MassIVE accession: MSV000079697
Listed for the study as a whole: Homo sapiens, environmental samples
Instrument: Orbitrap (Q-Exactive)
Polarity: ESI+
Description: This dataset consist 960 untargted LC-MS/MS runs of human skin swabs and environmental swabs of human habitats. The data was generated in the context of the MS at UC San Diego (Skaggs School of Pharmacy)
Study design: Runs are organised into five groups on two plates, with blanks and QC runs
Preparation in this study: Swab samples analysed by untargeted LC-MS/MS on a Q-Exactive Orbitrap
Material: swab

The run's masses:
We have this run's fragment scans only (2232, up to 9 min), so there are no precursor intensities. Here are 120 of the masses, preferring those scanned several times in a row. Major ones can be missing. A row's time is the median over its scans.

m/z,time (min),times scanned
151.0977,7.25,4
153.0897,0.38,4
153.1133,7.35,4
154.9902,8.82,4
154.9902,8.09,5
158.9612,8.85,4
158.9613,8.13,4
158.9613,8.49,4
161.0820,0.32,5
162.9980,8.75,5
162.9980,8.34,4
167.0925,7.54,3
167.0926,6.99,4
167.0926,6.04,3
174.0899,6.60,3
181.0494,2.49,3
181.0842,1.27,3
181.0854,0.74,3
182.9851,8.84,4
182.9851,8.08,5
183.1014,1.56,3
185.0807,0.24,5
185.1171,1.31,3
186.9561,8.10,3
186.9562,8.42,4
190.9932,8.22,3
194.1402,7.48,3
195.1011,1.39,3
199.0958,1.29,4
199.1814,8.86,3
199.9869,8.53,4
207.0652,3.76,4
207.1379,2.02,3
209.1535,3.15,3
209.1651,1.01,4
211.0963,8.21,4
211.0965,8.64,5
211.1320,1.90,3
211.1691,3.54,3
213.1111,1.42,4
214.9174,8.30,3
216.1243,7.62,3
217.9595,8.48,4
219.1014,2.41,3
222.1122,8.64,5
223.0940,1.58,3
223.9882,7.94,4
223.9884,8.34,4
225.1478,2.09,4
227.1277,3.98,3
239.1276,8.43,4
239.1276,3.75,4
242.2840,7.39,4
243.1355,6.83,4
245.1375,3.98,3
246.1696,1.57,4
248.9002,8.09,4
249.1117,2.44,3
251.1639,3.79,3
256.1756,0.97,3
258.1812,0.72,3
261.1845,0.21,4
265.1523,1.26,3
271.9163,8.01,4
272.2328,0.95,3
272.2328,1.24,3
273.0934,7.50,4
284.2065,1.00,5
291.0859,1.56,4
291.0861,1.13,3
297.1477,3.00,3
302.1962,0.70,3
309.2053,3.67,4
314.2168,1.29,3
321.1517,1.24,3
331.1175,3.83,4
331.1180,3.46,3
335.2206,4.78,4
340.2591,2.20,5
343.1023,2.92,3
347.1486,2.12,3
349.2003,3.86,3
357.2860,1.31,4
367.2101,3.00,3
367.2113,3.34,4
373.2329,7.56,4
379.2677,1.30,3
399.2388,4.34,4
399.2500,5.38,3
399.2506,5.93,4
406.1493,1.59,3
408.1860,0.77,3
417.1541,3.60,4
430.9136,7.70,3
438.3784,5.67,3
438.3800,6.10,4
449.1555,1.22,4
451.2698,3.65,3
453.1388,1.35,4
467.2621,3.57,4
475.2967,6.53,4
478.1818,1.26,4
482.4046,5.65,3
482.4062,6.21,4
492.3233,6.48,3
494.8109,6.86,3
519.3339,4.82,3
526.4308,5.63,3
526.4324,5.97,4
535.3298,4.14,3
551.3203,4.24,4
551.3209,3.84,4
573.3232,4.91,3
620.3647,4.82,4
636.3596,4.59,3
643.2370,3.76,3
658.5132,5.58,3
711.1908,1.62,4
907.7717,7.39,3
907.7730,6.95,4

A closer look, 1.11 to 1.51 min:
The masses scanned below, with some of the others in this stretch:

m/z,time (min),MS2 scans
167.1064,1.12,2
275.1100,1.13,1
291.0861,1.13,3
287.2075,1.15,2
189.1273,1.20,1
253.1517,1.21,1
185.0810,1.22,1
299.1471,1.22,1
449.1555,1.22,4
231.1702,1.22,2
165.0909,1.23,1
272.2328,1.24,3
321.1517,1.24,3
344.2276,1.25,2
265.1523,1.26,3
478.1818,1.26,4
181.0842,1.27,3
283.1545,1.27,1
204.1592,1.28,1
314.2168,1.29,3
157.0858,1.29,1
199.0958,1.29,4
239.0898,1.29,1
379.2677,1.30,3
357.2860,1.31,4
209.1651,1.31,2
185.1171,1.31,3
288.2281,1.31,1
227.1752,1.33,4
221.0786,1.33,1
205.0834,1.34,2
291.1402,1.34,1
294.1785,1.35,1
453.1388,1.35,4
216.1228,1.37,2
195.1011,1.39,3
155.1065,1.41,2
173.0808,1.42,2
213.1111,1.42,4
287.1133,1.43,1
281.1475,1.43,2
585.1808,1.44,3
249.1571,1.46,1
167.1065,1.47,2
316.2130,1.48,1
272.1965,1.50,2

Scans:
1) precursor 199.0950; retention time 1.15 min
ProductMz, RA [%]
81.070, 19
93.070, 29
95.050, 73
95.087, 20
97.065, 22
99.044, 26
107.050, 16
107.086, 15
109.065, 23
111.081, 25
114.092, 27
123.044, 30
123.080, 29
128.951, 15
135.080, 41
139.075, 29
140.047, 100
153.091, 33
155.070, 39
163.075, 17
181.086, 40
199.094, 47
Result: Ion C10H15O4+, likely [M+H]+ of C10H14O4; structure open. This scan alone may not settle the call. Estimated probability 0.81.
Fragment ions: 81.070 = C6H9+; 93.070 = C7H9+; 95.050 = C6H7O+; 97.065 = C6H9O+; 99.044 = C5H7O2+; 107.050 = C7H7O+ (C3H8O3 lost); 107.086 = C8H11+ (C2H4O4 lost); 109.065 = C7H9O+ (C3H6O3 lost); 111.081 = C7H11O+ (C3H4O3 lost); 123.044 = C7H7O2+ (C3H8O2 lost); 139.075 = C8H11O2+ (C2H4O2 lost); 140.047 = C7H8O3+•; 153.091 = C9H13O2+ (CH2O2 lost); 155.070 = C8H11O3+ (C2H4O lost); 163.075 = C10H11O2+ (2 H2O lost); 181.086 = C10H13O3+ (H2O lost); 199.094 = precursor

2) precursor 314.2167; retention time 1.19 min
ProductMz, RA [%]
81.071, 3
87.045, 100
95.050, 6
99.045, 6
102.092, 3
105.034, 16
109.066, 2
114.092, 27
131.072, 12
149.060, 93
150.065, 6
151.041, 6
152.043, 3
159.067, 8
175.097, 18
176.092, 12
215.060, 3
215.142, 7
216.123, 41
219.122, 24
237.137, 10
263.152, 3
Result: Best ion formula, uncertain: C13H32NO7+. Another ion of the same compound would help confirm this. Estimated probability 0.71.
Fragment ions: 87.045 = C4H7O2+; 105.034 = C7H5O+; 114.092 = C6H12NO+; 131.072 = C9H9N+•; 149.060 = C9H9O2+; 216.123 = C10H18NO4+; 219.122 = C10H19O5+

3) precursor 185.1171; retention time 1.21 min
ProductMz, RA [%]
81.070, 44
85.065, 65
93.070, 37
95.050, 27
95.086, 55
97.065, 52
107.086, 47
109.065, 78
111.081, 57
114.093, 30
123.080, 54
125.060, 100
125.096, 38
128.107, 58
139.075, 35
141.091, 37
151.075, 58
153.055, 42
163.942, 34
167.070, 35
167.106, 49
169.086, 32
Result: Ion C10H17O3+, likely [M+H]+ of C10H16O3; structure open. Estimated probability 0.94.
Fragment ions: 81.070 = C6H9+; 85.065 = C5H9O+; 93.070 = C7H9+ (C3H8O3 lost); 95.050 = C6H7O+ (C4H10O2 lost); 95.086 = C7H11+ (C3H6O3 lost); 97.065 = C6H9O+ (C4H8O2 lost); 107.086 = C8H11+ (C2H6O3 lost); 109.065 = C7H9O+ (C3H8O2 lost); 111.081 = C7H11O+ (C3H6O2 lost); 125.060 = C7H9O2+ (C3H8O lost); 139.075 = C8H11O2+ (C2H6O lost); 141.091 = C8H13O2+ (C2H4O lost); 151.075 = C9H11O2+; 167.106 = C10H15O2+ (H2O lost); 169.086 = C9H13O3+ (CH4 lost)

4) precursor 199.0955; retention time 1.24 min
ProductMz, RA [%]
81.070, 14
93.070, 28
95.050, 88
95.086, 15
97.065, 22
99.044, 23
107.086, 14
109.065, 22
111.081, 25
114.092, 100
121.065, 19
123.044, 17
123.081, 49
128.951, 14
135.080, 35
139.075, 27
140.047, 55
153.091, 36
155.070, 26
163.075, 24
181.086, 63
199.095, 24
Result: Ion C10H15O4+, likely [M+H]+ of C10H14O4; structure open. This scan alone may not settle the call. Estimated probability 0.87.
Fragment ions: 81.070 = C6H9+; 93.070 = C7H9+; 95.050 = C6H7O+; 95.086 = C7H11+; 97.065 = C6H9O+; 99.044 = C5H7O2+; 107.086 = C8H11+ (C2H4O4 lost); 109.065 = C7H9O+ (C3H6O3 lost); 111.081 = C7H11O+ (C3H4O3 lost); 121.065 = C8H9O+ (C2H6O3 lost); 123.044 = C7H7O2+ (C3H8O2 lost); 139.075 = C8H11O2+ (C2H4O2 lost); 140.047 = C7H8O3+•; 153.091 = C9H13O2+ (CH2O2 lost); 155.070 = C8H11O3+ (C2H4O lost); 163.075 = C10H11O2+ (2 H2O lost); 181.086 = C10H13O3+ (H2O lost); 199.095 = precursor

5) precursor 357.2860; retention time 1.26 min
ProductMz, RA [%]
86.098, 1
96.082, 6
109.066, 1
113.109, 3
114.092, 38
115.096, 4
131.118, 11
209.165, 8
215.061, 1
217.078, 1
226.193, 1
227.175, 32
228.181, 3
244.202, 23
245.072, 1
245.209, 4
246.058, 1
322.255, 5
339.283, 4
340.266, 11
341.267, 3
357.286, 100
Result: Ion C18H37N4O3+, likely [M+H]+ of C18H36N4O3; structure open. Estimated probability 0.98.
Structure candidates for C18H36N4O3 [M+H]+, most likely first: NCCCCCC(=O)NCCCCCC(=O)NCCCCCC(N)=O (in silico) (21%); none of these (79%)
Fragment ions: 114.092 = C6H12NO+; 131.118 = C6H15N2O+; 209.165 = C12H21N2O+; 227.175 = C12H23N2O2+; 244.202 = C12H26N3O2+; 357.286 = precursor

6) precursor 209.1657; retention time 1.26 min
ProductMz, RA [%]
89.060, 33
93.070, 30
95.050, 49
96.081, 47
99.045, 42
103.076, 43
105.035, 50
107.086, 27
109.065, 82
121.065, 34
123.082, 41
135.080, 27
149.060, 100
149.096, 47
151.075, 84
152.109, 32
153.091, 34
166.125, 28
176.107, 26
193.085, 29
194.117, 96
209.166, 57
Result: Best ion formula, uncertain: C12H21N2O+. Another ion of the same compound would help confirm this. Much of the strong signal is not assigned to this ion.

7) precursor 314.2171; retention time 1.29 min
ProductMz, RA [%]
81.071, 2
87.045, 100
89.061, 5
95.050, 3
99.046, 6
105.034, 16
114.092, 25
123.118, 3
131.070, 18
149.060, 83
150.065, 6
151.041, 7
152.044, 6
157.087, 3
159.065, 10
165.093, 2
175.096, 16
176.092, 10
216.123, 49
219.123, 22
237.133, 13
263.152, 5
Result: Best ion formula, uncertain: C13H32NO7+. Another ion of the same compound would help confirm this. Estimated probability 0.83.
Fragment ions: 87.045 = C4H7O2+; 105.034 = C7H5O+; 114.092 = C6H12NO+; 131.070 = C6H11O3+; 149.060 = C9H9O2+; 159.065 = C7H11O4+; 216.123 = C10H18NO4+; 219.123 = C10H19O5+; 237.133 = C10H21O6+

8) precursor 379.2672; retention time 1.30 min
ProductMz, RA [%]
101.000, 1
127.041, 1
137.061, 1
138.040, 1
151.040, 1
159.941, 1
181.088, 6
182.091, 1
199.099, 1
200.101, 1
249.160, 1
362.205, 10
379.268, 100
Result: Appears at about the same time as scan 5, and together they fit one molecule, C18H36N4O3, as [M+H]+ there and [M+Na]+ here. So this ion is probably C18H36N4NaO3+.

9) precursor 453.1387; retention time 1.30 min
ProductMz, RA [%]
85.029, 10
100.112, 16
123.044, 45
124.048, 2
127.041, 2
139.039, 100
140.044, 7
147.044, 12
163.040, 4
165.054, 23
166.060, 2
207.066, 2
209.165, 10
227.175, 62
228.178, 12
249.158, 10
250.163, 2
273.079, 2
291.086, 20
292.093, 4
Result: Ion C21H25O11+, likely [M+H]+ of C21H24O11; structure open. Estimated probability 0.95. Class: Flavonoids.
Structure candidates for C21H24O11 [M+H]+, most likely first: Catechin 7-O-glucopyranoside, OCC1OC(Oc2cc(O)c3c(c2)OC(c2ccc(O)c(O)c2)C(O)C3)C(O)C(O)C1O (50%); Catechin-5-O-glucoside, OCC1OC(Oc2cc(O)cc3c2CC(O)C(c2ccc(O)c(O)c2)O3)C(O)C(O)C1O (17%); Catechin 4'-O-glucopyranoside, OCC1OC(Oc2ccc(C3Oc4cc(O)cc(O)c4CC3O)cc2O)C(O)C(O)C1O (7%); Catechin 3'-glucoside, OCC1OC(Oc2cc(C3Oc4cc(O)cc(O)c4CC3O)ccc2O)C(O)C(O)C1O (5%); none of these (21%)
Fragment ions: 85.029 = C4H5O2+; 123.044 = C7H7O2+; 139.039 = C7H7O3+; 147.044 = C9H7O2+; 165.054 = C9H9O3+; 291.086 = C15H15O6+

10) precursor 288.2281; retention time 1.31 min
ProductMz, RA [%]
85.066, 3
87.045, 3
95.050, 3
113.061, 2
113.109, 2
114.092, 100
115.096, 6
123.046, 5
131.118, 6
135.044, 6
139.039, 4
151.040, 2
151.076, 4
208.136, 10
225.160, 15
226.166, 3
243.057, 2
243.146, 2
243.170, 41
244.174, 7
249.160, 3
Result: Ranked ion formulas (unconfirmed): C14H30N3O3+, score 0.43. Neutral losses: C2H7N to 243.170. Fragments with one fitting formula: 131.118 C6H15N2O+, 114.092 C6H12NO+.

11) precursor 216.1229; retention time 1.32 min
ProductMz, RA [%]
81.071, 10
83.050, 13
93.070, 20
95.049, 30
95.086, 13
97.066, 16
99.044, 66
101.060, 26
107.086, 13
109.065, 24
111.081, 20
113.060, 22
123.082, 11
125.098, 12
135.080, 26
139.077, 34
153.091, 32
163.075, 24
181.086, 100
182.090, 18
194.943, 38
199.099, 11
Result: Appears at about the same time as scan 1, and the two masses fit one molecule, C10H14O4, as [M+H]+ there and [M+NH4]+ here. So this ion is probably C10H18NO4+.
Structure candidates for C10H14O4 [M+NH4]+, most likely first: 1-(2-methyl-5-oxooxolan-2-yl)pentane-1,4-dione, CC(=O)CCC(=O)C1(C)CCC(=O)O1 (11%); CC1C2OC3(C)CC(=O)C1CC3(O)O2 (5%); none of these (84%)
Fragment ions: 83.050 = C5H7O+; 93.070 = C7H9+; 95.049 = C6H7O+; 95.086 = C7H11+; 99.044 = C5H7O2+; 101.060 = C5H9O2+; 107.086 = C8H11+; 109.065 = C7H9O+; 111.081 = C7H11O+; 113.060 = C6H9O2+; 153.091 = C9H13O2+ (CH5NO2 lost); 163.075 = C10H11O2+ (2 H2O + NH3 lost); 181.086 = C10H13O3+ (H2O + NH3 lost)

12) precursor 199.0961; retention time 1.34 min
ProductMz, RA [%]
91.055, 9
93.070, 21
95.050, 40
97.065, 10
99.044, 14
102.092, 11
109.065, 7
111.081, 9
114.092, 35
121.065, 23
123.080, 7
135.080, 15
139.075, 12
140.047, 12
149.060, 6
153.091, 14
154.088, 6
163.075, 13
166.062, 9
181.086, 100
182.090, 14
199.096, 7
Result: Ion C10H15O4+, likely [M+H]+ of C10H14O4; structure open. Estimated probability 0.88.
Fragment ions: 91.055 = C7H7+; 93.070 = C7H9+; 95.050 = C6H7O+; 97.065 = C6H9O+; 99.044 = C5H7O2+; 109.065 = C7H9O+ (C3H6O3 lost); 111.081 = C7H11O+ (C3H4O3 lost); 121.065 = C8H9O+ (C2H6O3 lost); 139.075 = C8H11O2+ (C2H4O2 lost); 140.047 = C7H8O3+•; 149.060 = C9H9O2+; 153.091 = C9H13O2+ (CH2O2 lost); 163.075 = C10H11O2+ (2 H2O lost); 181.086 = C10H13O3+ (H2O lost); 199.096 = precursor

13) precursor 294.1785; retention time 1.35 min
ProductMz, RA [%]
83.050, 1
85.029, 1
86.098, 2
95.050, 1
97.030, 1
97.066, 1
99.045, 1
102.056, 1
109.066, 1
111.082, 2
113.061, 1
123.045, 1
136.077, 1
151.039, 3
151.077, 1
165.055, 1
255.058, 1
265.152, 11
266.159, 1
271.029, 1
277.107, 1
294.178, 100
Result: The ion is C13H25N3NaO3+. Another ion of the same compound would help confirm this. Estimated probability 0.93.
Fragment ions: 95.050 = C6H7O+; 102.056 = C4H8NO2+; 123.045 = C7H7O2+; 136.077 = C8H10NO+; 151.039 = C8H7O3+; 265.152 = C12H22N2NaO3+ (CH3N lost); 294.178 = precursor

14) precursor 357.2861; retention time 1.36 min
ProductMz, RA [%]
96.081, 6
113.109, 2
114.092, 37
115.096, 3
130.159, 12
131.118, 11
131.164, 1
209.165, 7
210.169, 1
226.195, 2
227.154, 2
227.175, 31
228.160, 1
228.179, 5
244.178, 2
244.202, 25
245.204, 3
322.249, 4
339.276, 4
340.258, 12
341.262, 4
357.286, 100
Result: Ion C18H37N4O3+, likely [M+H]+ of C18H36N4O3; structure open. Estimated probability 0.98.
Structure candidates for C18H36N4O3 [M+H]+, most likely first: NCCCCCC(=O)NCCCCCC(=O)NCCCCCC(N)=O (in silico) (21%); none of these (79%)
Fragment ions: 96.081 = C6H10N+; 114.092 = C6H12NO+; 130.159 = C8H20N+; 131.118 = C6H15N2O+; 209.165 = C12H21N2O+; 227.175 = C12H23N2O2+; 244.202 = C12H26N3O2+; 322.249 = C18H32N3O2+ (H2O + NH3 lost); 339.276 = C18H35N4O2+ (H2O lost); 340.258 = C18H34N3O3+ (NH3 lost); 357.286 = precursor

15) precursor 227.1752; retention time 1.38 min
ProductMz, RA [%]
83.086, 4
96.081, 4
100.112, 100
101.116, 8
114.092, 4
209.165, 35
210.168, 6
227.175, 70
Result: The ion is C12H23N2O2+. Estimated probability 1.00.
Fragment ions: 96.081 = C6H10N+; 100.112 = C6H14N+; 209.165 = C12H21N2O+ (H2O lost); 227.175 = precursor

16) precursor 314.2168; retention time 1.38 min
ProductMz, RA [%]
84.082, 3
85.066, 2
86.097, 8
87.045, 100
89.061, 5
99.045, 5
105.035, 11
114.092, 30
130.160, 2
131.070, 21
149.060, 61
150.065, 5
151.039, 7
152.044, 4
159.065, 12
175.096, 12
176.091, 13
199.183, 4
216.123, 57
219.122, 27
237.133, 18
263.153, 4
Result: Best ion formula, uncertain: C13H32NO7+. Another ion of the same compound would help confirm this. Estimated probability 0.67.
Fragment ions: 86.097 = C5H12N+; 87.045 = C4H7O2+; 114.092 = C6H12NO+; 131.070 = C6H11O3+; 149.060 = C9H9O2+; 159.065 = C7H11O4+; 216.123 = C10H18NO4+; 219.122 = C10H19O5+; 237.133 = C10H21O6+

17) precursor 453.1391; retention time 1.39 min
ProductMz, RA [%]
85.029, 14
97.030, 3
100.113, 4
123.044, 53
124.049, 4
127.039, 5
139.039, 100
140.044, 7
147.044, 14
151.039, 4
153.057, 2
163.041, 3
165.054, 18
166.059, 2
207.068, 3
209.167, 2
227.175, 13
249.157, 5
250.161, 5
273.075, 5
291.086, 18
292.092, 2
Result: Ion C21H25O11+, likely [M+H]+ of C21H24O11; structure open. Estimated probability 0.98. Class: Flavonoids.
Structure candidates for C21H24O11 [M+H]+, most likely first: Catechin 7-O-glucopyranoside, OCC1OC(Oc2cc(O)c3c(c2)OC(c2ccc(O)c(O)c2)C(O)C3)C(O)C(O)C1O (50%); Catechin-5-O-glucoside, OCC1OC(Oc2cc(O)cc3c2CC(O)C(c2ccc(O)c(O)c2)O3)C(O)C(O)C1O (17%); Catechin 4'-O-glucopyranoside, OCC1OC(Oc2ccc(C3Oc4cc(O)cc(O)c4CC3O)cc2O)C(O)C(O)C1O (7%); Catechin 3'-glucoside, OCC1OC(Oc2cc(C3Oc4cc(O)cc(O)c4CC3O)ccc2O)C(O)C(O)C1O (5%); none of these (21%)
Fragment ions: 85.029 = C4H5O2+; 123.044 = C7H7O2+; 127.039 = C6H7O3+; 139.039 = C7H7O3+; 147.044 = C9H7O2+; 151.039 = C8H7O3+; 165.054 = C9H9O3+; 273.075 = C15H13O5+; 291.086 = C15H15O6+

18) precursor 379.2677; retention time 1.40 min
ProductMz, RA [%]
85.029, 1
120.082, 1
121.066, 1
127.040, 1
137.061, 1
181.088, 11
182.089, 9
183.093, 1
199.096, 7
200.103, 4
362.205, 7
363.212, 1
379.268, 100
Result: Comes out with scan 5, and together they fit one molecule, C18H36N4O3, as [M+H]+ there and [M+Na]+ here. So this ion is probably C18H36N4NaO3+.
Fragment ions: 85.029 = C4H5O2+; 137.061 = C8H9O2+; 181.088 = C13H11N+•; 182.089 = C6H13N3NaO2+; 200.103 = C8H14N3O3+; 379.268 = precursor

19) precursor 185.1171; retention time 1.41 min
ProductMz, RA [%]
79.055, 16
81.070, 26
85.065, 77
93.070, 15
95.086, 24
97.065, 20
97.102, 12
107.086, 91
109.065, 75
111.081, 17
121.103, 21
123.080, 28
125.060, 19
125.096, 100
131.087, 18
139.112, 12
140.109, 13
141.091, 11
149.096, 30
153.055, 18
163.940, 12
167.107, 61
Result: Ion C10H17O3+, likely [M+H]+ of C10H16O3; structure open. Estimated probability 0.91.
Structure candidates for C10H16O3 [M+H]+, most likely first: 3-isopropenyl-6-oxoheptanoic acid, C=C(C)C(CCC(C)=O)CC(=O)O (14%); none of these (86%)
Fragment ions: 79.055 = C6H7+; 81.070 = C6H9+; 85.065 = C5H9O+; 93.070 = C7H9+ (C3H8O3 lost); 95.086 = C7H11+ (C3H6O3 lost); 97.065 = C6H9O+ (C4H8O2 lost); 97.102 = C7H13+ (C3H4O3 lost); 107.086 = C8H11+ (C2H6O3 lost); 109.065 = C7H9O+ (C3H8O2 lost); 111.081 = C7H11O+ (C3H6O2 lost); 125.060 = C7H9O2+ (C3H8O lost); 139.112 = C9H15O+ (CH2O2 lost); 141.091 = C8H13O2+ (C2H4O lost); 149.096 = C10H13O+ (2 H2O lost); 167.107 = C10H15O2+ (H2O lost)

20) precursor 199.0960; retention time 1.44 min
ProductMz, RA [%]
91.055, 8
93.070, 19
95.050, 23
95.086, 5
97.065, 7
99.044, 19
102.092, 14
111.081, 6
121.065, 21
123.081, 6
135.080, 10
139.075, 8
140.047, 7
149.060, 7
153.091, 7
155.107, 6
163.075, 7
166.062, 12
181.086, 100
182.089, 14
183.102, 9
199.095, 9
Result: The ion is C10H15O4+. Estimated probability 1.00.
Fragment ions: 91.055 = C7H7+; 93.070 = C7H9+; 95.050 = C6H7O+; 95.086 = C7H11+; 97.065 = C6H9O+; 99.044 = C5H7O2+; 111.081 = C7H11O+ (C3H4O3 lost); 121.065 = C8H9O+ (C2H6O3 lost); 139.075 = C8H11O2+ (C2H4O2 lost); 149.060 = C9H9O2+; 153.091 = C9H13O2+ (CH2O2 lost); 155.107 = C9H15O2+ (CO2 lost); 163.075 = C10H11O2+ (2 H2O lost); 166.062 = C9H10O3+•; 181.086 = C10H13O3+ (H2O lost); 199.095 = precursor

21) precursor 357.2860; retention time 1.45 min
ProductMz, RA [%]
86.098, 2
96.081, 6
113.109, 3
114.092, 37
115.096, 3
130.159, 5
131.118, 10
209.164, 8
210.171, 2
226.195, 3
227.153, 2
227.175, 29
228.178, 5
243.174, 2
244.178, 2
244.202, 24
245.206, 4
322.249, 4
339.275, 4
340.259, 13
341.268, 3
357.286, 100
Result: Ion C18H37N4O3+, likely [M+H]+ of C18H36N4O3; structure open. Estimated probability 0.98.
Structure candidates for C18H36N4O3 [M+H]+, most likely first: NCCCCCC(=O)NCCCCCC(=O)NCCCCCC(N)=O (in silico) (21%); none of these (79%)
Fragment ions: 96.081 = C6H10N+; 114.092 = C6H12NO+; 130.159 = C8H20N+; 131.118 = C6H15N2O+; 209.164 = C12H21N2O+; 227.175 = C12H23N2O2+; 244.202 = C12H26N3O2+; 322.249 = C18H32N3O2+ (H2O + NH3 lost); 339.275 = C18H35N4O2+ (H2O lost); 340.259 = C18H34N3O3+ (NH3 lost); 357.286 = precursor

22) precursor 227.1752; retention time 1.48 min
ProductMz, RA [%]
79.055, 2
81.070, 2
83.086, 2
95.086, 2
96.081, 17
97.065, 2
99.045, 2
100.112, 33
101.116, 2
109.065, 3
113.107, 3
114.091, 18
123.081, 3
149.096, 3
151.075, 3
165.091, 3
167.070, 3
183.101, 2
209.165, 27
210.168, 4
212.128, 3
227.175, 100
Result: The ion is C12H23N2O2+. Estimated probability 0.99.
Fragment ions: 79.055 = C6H7+; 81.070 = C6H9+; 83.086 = C6H11+; 95.086 = C7H11+; 96.081 = C6H10N+; 97.065 = C6H9O+; 99.045 = C5H7O2+; 100.112 = C6H14N+; 109.065 = C7H9O+; 113.107 = C6H13N2+; 114.091 = C6H12NO+; 149.096 = C10H13O+; 209.165 = C12H21N2O+ (H2O lost); 227.175 = precursor

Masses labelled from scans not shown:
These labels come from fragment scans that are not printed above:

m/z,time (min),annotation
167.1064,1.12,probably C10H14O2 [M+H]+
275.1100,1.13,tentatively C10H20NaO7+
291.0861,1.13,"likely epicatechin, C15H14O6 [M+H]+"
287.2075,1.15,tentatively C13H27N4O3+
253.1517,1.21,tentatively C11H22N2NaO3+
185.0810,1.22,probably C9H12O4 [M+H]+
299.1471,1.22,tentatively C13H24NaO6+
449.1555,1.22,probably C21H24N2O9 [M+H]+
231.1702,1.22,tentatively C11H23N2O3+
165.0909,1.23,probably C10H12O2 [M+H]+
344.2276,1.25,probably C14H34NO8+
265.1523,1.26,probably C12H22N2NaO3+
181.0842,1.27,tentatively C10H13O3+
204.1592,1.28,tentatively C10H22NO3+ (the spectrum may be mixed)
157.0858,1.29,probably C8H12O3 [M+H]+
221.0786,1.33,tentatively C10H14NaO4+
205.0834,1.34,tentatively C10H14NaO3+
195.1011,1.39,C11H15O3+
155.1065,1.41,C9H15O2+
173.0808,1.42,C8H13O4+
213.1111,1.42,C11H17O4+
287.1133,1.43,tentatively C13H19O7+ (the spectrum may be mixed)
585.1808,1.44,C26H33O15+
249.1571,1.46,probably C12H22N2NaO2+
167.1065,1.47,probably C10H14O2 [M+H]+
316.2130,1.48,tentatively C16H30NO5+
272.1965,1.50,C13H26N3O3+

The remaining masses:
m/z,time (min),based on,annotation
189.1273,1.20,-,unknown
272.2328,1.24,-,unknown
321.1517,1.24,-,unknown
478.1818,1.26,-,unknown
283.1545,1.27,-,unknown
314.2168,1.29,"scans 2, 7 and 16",tentatively C13H32NO7+
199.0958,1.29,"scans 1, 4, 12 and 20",probably C10H14O4 [M+H]+
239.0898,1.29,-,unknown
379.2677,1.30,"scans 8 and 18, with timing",probably [M+Na]+ of the molecule that gives 357.2860 (C18H36N4O3)
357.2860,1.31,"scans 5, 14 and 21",probably C18H36N4O3 [M+H]+
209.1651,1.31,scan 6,tentatively C12H21N2O+ (the spectrum may be mixed)
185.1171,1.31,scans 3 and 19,probably C10H16O3 [M+H]+
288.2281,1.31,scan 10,unknown
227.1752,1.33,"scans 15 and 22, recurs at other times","C12H23N2O2+ (perhaps background, or a peak's tail)"
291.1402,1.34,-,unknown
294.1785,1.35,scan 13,probably C13H25N3NaO3+
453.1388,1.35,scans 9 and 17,probably C21H24O11 [M+H]+
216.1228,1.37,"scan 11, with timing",probably [M+NH4]+ of the molecule that gives 199.0958 (C10H14O4)
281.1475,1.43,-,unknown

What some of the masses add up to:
- At 1.29 min, 2 masses probably come from one molecule, C10H14O4: 199.0958 [M+H]+ and 216.1228 [M+NH4]+.
- At 1.31 min, 2 masses probably come from one molecule, C18H36N4O3: 357.2860 [M+H]+ and 379.2677 [M+Na]+.